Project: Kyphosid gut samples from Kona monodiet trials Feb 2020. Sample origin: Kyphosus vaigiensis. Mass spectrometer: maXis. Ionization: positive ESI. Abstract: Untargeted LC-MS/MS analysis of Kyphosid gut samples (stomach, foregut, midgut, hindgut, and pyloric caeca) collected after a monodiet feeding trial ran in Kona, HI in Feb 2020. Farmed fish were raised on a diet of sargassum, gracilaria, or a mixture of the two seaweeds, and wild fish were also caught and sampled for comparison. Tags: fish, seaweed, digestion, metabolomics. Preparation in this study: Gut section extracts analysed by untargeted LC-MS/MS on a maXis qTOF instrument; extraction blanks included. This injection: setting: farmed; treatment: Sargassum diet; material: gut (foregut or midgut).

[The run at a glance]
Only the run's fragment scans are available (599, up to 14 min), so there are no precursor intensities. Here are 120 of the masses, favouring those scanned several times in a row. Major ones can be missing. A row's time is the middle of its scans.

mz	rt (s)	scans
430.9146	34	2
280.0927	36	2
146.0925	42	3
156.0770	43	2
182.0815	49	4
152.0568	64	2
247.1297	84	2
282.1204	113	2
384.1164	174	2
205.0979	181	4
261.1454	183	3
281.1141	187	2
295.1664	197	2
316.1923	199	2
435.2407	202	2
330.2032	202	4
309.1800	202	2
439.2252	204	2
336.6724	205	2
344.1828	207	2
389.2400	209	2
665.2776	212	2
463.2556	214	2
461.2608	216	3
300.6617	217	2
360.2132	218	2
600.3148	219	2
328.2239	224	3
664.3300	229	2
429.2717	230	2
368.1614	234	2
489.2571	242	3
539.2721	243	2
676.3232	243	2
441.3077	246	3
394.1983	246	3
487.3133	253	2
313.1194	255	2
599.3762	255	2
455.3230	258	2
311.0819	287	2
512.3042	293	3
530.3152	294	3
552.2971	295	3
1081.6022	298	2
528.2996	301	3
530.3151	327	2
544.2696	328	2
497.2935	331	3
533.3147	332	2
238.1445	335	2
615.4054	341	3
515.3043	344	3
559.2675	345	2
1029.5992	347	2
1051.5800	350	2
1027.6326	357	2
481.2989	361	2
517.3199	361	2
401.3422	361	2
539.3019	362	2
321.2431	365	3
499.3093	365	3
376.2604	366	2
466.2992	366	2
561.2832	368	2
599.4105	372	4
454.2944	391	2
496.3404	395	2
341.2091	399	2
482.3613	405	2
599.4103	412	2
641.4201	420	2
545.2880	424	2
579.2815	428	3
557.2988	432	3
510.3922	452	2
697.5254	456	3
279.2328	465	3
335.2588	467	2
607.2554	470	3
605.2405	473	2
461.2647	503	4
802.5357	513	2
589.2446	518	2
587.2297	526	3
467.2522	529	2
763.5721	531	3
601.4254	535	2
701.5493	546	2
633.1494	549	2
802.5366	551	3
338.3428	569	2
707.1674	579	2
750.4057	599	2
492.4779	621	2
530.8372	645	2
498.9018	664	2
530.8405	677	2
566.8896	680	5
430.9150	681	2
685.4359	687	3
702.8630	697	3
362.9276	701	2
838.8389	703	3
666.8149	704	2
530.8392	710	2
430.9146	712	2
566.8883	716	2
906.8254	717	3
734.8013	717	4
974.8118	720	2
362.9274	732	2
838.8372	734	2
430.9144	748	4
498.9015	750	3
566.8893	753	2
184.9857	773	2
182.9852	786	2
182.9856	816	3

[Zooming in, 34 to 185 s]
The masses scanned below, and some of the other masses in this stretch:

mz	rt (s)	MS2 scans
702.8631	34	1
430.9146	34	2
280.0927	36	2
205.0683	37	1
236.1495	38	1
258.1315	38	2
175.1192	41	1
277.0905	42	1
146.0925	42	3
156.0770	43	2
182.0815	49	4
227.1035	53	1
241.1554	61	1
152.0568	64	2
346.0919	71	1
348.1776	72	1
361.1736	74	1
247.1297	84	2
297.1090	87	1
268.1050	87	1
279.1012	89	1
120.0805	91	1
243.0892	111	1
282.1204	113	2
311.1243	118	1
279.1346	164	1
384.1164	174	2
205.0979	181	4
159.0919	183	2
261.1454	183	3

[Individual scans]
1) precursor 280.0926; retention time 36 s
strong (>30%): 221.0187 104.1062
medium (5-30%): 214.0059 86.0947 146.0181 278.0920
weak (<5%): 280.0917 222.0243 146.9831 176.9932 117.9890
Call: Glycero-3-phosphocholine, C[N+](C)(C)CCOP(=O)([O-])OCC(O)CO; C8H20NO6P, [M+Na]+. No standard was run.
Chance of each structure for C8H20NO6P [M+Na]+: Glycero-3-phosphocholine, C[N+](C)(C)CCOP(=O)([O-])OCC(O)CO, p=0.95; none of these, p=0.05
Annotated peaks: 104.1062 = C5H14NO+ choline; 221.0187 = C5H11NaO6P+ (piece *CCOP(=O)([O-])OCC(O)CO); 280.0917 = C8H20NNaO6P+ (precursor)

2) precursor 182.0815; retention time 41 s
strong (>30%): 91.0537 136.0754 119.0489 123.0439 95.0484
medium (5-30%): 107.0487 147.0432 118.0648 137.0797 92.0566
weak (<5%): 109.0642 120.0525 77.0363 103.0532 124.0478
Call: Level 2: Tyrosine | C9H11NO3 | [M+H]+ | NC(Cc1ccc(O)cc1)C(=O)O.
Annotated peaks: 91.0537 = C7H7+ benzyl/tropylium; 95.0484 = C6H7O+ (piece *c1ccc(O)cc1); 103.0532 = C8H7+; 107.0487 = C7H7O+ hydroxybenzyl; 109.0642 = C7H9O+ (piece *Cc1ccc(O)cc1); 118.0648 = C8H8N+; 119.0489 = C8H7O+; 123.0439 = C7H7O2+; 136.0754 = C8H10NO+ tyrosine immonium; 147.0432 = C9H7O2+

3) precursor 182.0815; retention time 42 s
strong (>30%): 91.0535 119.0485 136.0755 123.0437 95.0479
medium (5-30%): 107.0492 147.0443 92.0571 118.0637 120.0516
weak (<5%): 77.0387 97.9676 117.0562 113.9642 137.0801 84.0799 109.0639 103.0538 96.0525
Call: Neutral formula C9H11NO3 ([M+H]+); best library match Tyrosine, SMILES NC(Cc1ccc(O)cc1)C(=O)O.
Annotated peaks: 77.0387 = C6H5+ phenyl; 91.0535 = C7H7+ benzyl/tropylium; 103.0538 = C8H7+; 107.0492 = C7H7O+ hydroxybenzyl; 109.0639 = C7H9O+ (piece *Cc1ccc(O)cc1); 119.0485 = C8H7O+; 123.0437 = C7H7O2+; 136.0755 = C8H10NO+ tyrosine immonium; 147.0443 = C9H7O2+

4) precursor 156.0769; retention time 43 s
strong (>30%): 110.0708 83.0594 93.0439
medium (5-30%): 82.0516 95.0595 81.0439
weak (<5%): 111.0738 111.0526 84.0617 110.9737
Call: Putatively histidine (C6H9N3O2, [M+H]+): C(N)(Cc1cnc[nH]1)C(=O)O.
Annotated peaks: 81.0439 = C4H5N2+ (piece *Cc1cnc[nH]1); 83.0594 = C4H7N2+ (piece *Cc1cnc[nH]1); 93.0439 = C5H5N2+; 95.0595 = C5H7N2+; 110.0708 = C5H8N3+ histidine immonium

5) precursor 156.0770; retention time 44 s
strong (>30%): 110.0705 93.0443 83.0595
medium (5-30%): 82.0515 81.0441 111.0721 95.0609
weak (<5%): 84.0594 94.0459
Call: Level 2: histidine | C6H9N3O2 | [M+H]+ | NC(Cc1cnc[nH]1)C(=O)O.
Annotated peaks: 81.0441 = C4H5N2+ (piece *Cc1cnc[nH]1); 83.0595 = C4H7N2+ (piece *Cc1cnc[nH]1); 93.0443 = C5H5N2+; 95.0609 = C5H7N2+; 110.0705 = C5H8N3+ histidine immonium

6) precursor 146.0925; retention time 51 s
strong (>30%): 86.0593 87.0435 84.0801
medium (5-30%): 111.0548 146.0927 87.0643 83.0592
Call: C5H12N3O2+; most likely C5H11N3O2 as [M+H]+. No structure assigned.
Chance of each structure for C5H11N3O2 [M+H]+: 4-guanidinobutanoic acid, NC(N)=NCCCC(=O)O, p=0.50; 4-(hydrazinylmethylideneamino)butanoic acid, NN=CNCCCC(=O)O, p=0.03; none of these, p=0.47
Annotated peaks: 86.0593 = C4H8NO+; 87.0435 = C4H7O2+; 111.0548 = C5H7N2O+; 146.0927 = C5H12N3O2+ (precursor)

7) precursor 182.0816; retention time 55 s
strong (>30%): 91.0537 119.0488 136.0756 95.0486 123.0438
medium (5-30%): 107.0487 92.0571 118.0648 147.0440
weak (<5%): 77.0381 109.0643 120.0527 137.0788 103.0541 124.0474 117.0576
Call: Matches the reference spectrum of Tyrosine. Formula C9H11NO3, ion [M+H]+, structure NC(Cc1ccc(O)cc1)C(=O)O.
Annotated peaks: 77.0381 = C6H5+ phenyl; 91.0537 = C7H7+ benzyl/tropylium; 95.0486 = C6H7O+ (piece *c1ccc(O)cc1); 103.0541 = C8H7+; 107.0487 = C7H7O+ hydroxybenzyl; 109.0643 = C7H9O+ (piece *Cc1ccc(O)cc1); 118.0648 = C8H8N+; 119.0488 = C8H7O+; 123.0438 = C7H7O2+; 136.0756 = C8H10NO+ tyrosine immonium; 147.0440 = C9H7O2+

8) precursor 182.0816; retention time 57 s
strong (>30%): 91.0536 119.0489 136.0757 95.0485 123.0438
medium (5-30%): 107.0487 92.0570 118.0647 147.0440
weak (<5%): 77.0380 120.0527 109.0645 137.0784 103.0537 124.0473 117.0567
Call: [M+H]+ of Tyrosine (C9H11NO3); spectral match. NC(Cc1ccc(O)cc1)C(=O)O.
Annotated peaks: 77.0380 = C6H5+ phenyl; 91.0536 = C7H7+ benzyl/tropylium; 95.0485 = C6H7O+ (piece *c1ccc(O)cc1); 103.0537 = C8H7+; 107.0487 = C7H7O+ hydroxybenzyl; 109.0645 = C7H9O+ (piece *Cc1ccc(O)cc1); 118.0647 = C8H8N+; 119.0489 = C8H7O+; 123.0438 = C7H7O2+; 136.0757 = C8H10NO+ tyrosine immonium; 147.0440 = C9H7O2+

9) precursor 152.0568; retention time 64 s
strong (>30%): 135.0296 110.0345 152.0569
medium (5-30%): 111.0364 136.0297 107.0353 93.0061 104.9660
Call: The ion is C5H6N5O+.
Annotated peaks: 107.0353 = C4H3N4+; 110.0345 = C4H4N3O+; 135.0296 = C5H3N4O+; 152.0569 = C5H6N5O+ (precursor)

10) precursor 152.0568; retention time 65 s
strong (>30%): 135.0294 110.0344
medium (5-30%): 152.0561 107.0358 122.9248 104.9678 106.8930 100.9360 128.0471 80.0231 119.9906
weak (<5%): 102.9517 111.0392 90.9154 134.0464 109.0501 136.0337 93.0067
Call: The ion is C5H6N5O+.
Annotated peaks: 107.0358 = C4H3N4+; 110.0344 = C4H4N3O+; 135.0294 = C5H3N4O+; 152.0561 = C5H6N5O+ (precursor)

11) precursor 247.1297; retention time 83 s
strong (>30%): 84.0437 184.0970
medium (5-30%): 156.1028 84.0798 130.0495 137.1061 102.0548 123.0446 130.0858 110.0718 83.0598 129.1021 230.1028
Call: C10H19N2O5+; most likely C10H18N2O5 as [M+H]+. No structure assigned.
Chance of each structure for C10H18N2O5 [M+H]+: gamma-glutamylvaline, CC(C)C(NC(=O)CCC(N)C(=O)O)C(=O)O, p=0.45; 2-amino-5-[[(1S)-1-carboxybutyl]amino]-5-oxopentanoic acid, CCCC(NC(=O)CCC(N)C(=O)O)C(=O)O, p=0.05; none of these, p=0.50
Annotated peaks: 83.0598 = C4H7N2+; 84.0437 = C4H6NO+; 84.0798 = C5H10N+; 102.0548 = C4H8NO2+; 123.0446 = C7H7O2+; 129.1021 = C6H13N2O+; 130.0495 = C5H8NO3+; 130.0858 = C6H12NO2+; 137.1061 = C8H13N2+; 184.0970 = C9H14NO3+; 230.1028 = C10H16NO5+

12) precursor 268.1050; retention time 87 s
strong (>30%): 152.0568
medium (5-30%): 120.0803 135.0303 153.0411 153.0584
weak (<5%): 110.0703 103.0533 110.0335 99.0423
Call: [M+H]+, C10H13N5O4, Nc1nc(=O)c2ncn(C3CC(O)C(CO)O3)c2[nH]1, 2'-Deoxyguanosine [level 2].
Annotated peaks: 135.0303 = C5H3N4O+; 152.0568 = C5H6N5O+ protonated guanine; 153.0411 = C5H5N4O2+

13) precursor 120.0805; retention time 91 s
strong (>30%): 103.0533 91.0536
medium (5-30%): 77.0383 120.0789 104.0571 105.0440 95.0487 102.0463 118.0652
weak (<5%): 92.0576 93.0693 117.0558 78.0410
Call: The ion is C8H10N+. Possibly formed in the source.
Annotated peaks: 77.0383 = C6H5+; 91.0536 = C7H7+; 93.0693 = C7H9+; 103.0533 = C8H7+

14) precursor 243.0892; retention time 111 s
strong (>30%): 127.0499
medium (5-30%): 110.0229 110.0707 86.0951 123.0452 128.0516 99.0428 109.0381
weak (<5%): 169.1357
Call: Small ions: 127.0499 C5H7N2O2+, 110.0707 C5H8N3+, 110.0229 C5H4NO2+.

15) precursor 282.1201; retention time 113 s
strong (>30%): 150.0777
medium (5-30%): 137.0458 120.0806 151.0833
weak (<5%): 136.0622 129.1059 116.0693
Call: The ion is C11H16N5O4+. Class: Purine nucleosides.
Annotated peaks: 120.0806 = C8H10N+; 136.0622 = C5H6N5+; 137.0458 = C5H5N4O+; 150.0777 = C6H8N5+

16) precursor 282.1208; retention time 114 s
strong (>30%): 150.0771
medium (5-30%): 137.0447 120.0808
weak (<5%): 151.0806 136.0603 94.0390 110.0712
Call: The ion is C11H16N5O4+.
Annotated peaks: 120.0808 = C8H10N+; 137.0447 = C5H5N4O+; 150.0771 = C6H8N5+

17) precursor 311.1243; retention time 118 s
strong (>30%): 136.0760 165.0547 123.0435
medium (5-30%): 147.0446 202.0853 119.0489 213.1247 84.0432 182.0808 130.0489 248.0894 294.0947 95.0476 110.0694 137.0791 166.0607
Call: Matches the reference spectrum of Glutamyltyrosine. Formula C14H18N2O6, ion [M+H]+, structure C(Cc1ccc(O)cc1)(NC(=O)CCC(N)C(=O)O)C(=O)O.
Annotated peaks: 119.0489 = C8H7O+; 123.0435 = C7H7O2+; 130.0489 = C5H8NO3+ (piece *C(=O)CCC(N)C(=O)O); 136.0760 = C8H10NO+ tyrosine immonium; 147.0446 = C9H7O2+; 165.0547 = C9H9O3+ (piece *C(Cc1ccc(O)cc1)C(=O)O); 182.0808 = C9H12NO3+ (piece *NC(Cc1ccc(O)cc1)C(=O)O); 202.0853 = C12H12NO2+

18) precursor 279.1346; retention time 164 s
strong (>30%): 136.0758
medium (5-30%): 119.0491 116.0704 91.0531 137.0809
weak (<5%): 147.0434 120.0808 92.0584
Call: [M+H]+ of C14H18N2O4. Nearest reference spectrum tyrosyl-proline, c1(CC(N)C(=O)N2CCCC2C(=O)O)ccc(O)cc1; the fit is partial, so an isomer is as likely.
Annotated peaks: 116.0704 = C5H10NO2+; 119.0491 = C8H7O+; 136.0758 = C8H10NO+; 147.0434 = C9H7O2+

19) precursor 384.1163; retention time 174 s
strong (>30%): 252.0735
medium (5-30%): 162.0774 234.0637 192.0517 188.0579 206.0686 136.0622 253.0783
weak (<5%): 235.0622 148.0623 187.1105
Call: Putatively S-N6-succinyladenosine (C14H17N5O8, [M+H]+): O=C(O)CC(Nc1ncnc2c1ncn2C1OC(CO)C(O)C1O)C(=O)O.
Annotated peaks: 136.0622 = C5H6N5+ protonated adenine; 148.0623 = C6H6N5+; 162.0774 = C7H8N5+; 188.0579 = C10H8N2O2+•; 192.0517 = C7H6N5O2+; 206.0686 = C10H10N2O3+•; 234.0637 = C11H10N2O4+•; 252.0735 = C11H12N2O5+•

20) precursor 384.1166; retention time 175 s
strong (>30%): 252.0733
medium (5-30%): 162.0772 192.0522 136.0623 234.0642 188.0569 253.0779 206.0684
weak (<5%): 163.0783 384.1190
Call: Putatively S-N6-succinyladenosine (C14H17N5O8, [M+H]+): O=C(O)CC(Nc1ncnc2c1ncn2C1OC(CO)C(O)C1O)C(=O)O.
Annotated peaks: 136.0623 = C5H6N5+ protonated adenine; 162.0772 = C7H8N5+; 188.0569 = C8H6N5O+; 234.0642 = C11H10N2O4+•

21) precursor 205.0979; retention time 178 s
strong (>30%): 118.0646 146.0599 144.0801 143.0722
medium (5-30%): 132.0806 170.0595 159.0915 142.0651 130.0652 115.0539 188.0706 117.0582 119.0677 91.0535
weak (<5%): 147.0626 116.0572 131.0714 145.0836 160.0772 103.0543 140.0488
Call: [M+H]+, C11H12N2O2, NC(Cc1c[nH]c2ccccc12)C(=O)O, Tryptophan [level 2].
Annotated peaks: 91.0535 = C7H7+; 115.0539 = C9H7+; 118.0646 = C8H8N+ (piece *c1c[nH]c2ccccc12); 130.0652 = C9H8N+ indolylmethyl (quinolinium); 132.0806 = C9H10N+ (piece *Cc1c[nH]c2ccccc12); 142.0651 = C10H8N+; 143.0722 = C10H9N+•; 144.0801 = C10H10N+; 146.0599 = C9H8NO+; 159.0915 = C10H11N2+ tryptophan immonium; 170.0595 = C11H8NO+; 188.0706 = C11H10NO2+

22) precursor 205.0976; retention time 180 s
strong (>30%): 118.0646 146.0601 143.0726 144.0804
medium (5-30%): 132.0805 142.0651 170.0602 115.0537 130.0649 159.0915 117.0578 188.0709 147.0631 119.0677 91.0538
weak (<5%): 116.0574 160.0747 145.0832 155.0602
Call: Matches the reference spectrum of Tryptophan. Formula C11H12N2O2, ion [M+H]+, structure NC(Cc1c[nH]c2ccccc12)C(=O)O.
Annotated peaks: 91.0538 = C7H7+; 115.0537 = C9H7+; 117.0578 = C8H7N+•; 118.0646 = C8H8N+ (piece *c1c[nH]c2ccccc12); 130.0649 = C9H8N+ indolylmethyl (quinolinium); 132.0805 = C9H10N+ (piece *Cc1c[nH]c2ccccc12); 142.0651 = C10H8N+; 143.0726 = C10H9N+•; 144.0804 = C10H10N+; 146.0601 = C9H8NO+; 159.0915 = C10H11N2+ tryptophan immonium; 170.0602 = C11H8NO+; 188.0709 = C11H10NO2+

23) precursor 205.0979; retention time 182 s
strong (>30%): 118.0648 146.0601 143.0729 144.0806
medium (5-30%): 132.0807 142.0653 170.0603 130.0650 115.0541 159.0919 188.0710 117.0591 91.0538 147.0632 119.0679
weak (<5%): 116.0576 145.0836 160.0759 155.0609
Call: [M+H]+ of Tryptophan (C11H12N2O2); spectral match. NC(Cc1c[nH]c2ccccc12)C(=O)O.
Annotated peaks: 91.0538 = C7H7+; 115.0541 = C9H7+; 118.0648 = C8H8N+ (piece *c1c[nH]c2ccccc12); 130.0650 = C9H8N+ indolylmethyl (quinolinium); 132.0807 = C9H10N+ (piece *Cc1c[nH]c2ccccc12); 142.0653 = C10H8N+; 143.0729 = C10H9N+•; 144.0806 = C10H10N+; 146.0601 = C9H8NO+; 159.0919 = C10H11N2+ tryptophan immonium; 170.0603 = C11H8NO+; 188.0710 = C11H10NO2+

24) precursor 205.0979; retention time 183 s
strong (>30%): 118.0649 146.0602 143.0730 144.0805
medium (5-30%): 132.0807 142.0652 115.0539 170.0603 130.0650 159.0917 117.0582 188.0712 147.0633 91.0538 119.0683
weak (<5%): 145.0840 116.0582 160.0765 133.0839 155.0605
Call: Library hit: Tryptophan; C11H12N2O2; [M+H]+; NC(Cc1c[nH]c2ccccc12)C(=O)O.
Annotated peaks: 91.0538 = C7H7+; 115.0539 = C9H7+; 118.0649 = C8H8N+ (piece *c1c[nH]c2ccccc12); 130.0650 = C9H8N+ indolylmethyl (quinolinium); 132.0807 = C9H10N+ (piece *Cc1c[nH]c2ccccc12); 142.0652 = C10H8N+; 143.0730 = C10H9N+•; 144.0805 = C10H10N+; 146.0602 = C9H8NO+; 159.0917 = C10H11N2+ tryptophan immonium; 170.0603 = C11H8NO+; 188.0712 = C11H10NO2+

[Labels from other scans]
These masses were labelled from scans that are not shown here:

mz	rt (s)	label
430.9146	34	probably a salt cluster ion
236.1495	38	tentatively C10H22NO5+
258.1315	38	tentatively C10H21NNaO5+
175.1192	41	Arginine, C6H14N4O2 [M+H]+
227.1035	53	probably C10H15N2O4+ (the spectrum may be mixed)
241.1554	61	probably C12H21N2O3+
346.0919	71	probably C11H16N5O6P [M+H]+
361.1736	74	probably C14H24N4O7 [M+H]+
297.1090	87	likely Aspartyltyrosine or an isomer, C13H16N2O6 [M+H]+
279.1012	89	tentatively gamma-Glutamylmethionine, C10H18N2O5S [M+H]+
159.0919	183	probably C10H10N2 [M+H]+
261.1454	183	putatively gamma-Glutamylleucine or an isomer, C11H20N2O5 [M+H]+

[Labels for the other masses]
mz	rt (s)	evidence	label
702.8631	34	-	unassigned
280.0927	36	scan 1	Glycero-3-phosphocholine, C8H20NO6P [M+Na]+
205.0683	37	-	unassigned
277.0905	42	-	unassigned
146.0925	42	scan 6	probably C5H11N3O2 [M+H]+
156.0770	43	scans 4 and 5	putatively histidine, C6H9N3O2 [M+H]+
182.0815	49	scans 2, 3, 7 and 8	putatively Tyrosine, C9H11NO3 [M+H]+
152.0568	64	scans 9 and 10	C5H6N5O+
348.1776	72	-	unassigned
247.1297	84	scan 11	probably C10H18N2O5 [M+H]+
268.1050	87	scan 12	putatively 2'-Deoxyguanosine, C10H13N5O4 [M+H]+
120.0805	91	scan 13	C8H10N+
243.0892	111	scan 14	unassigned
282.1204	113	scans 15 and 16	C11H16N5O4+
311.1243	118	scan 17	putatively Glutamyltyrosine, C14H18N2O6 [M+H]+
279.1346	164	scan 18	tentatively tyrosyl-proline or an isomer, C14H18N2O4 [M+H]+
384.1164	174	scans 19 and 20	putatively S-N6-succinyladenosine, C14H17N5O8 [M+H]+
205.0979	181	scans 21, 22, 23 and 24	putatively Tryptophan, C11H12N2O2 [M+H]+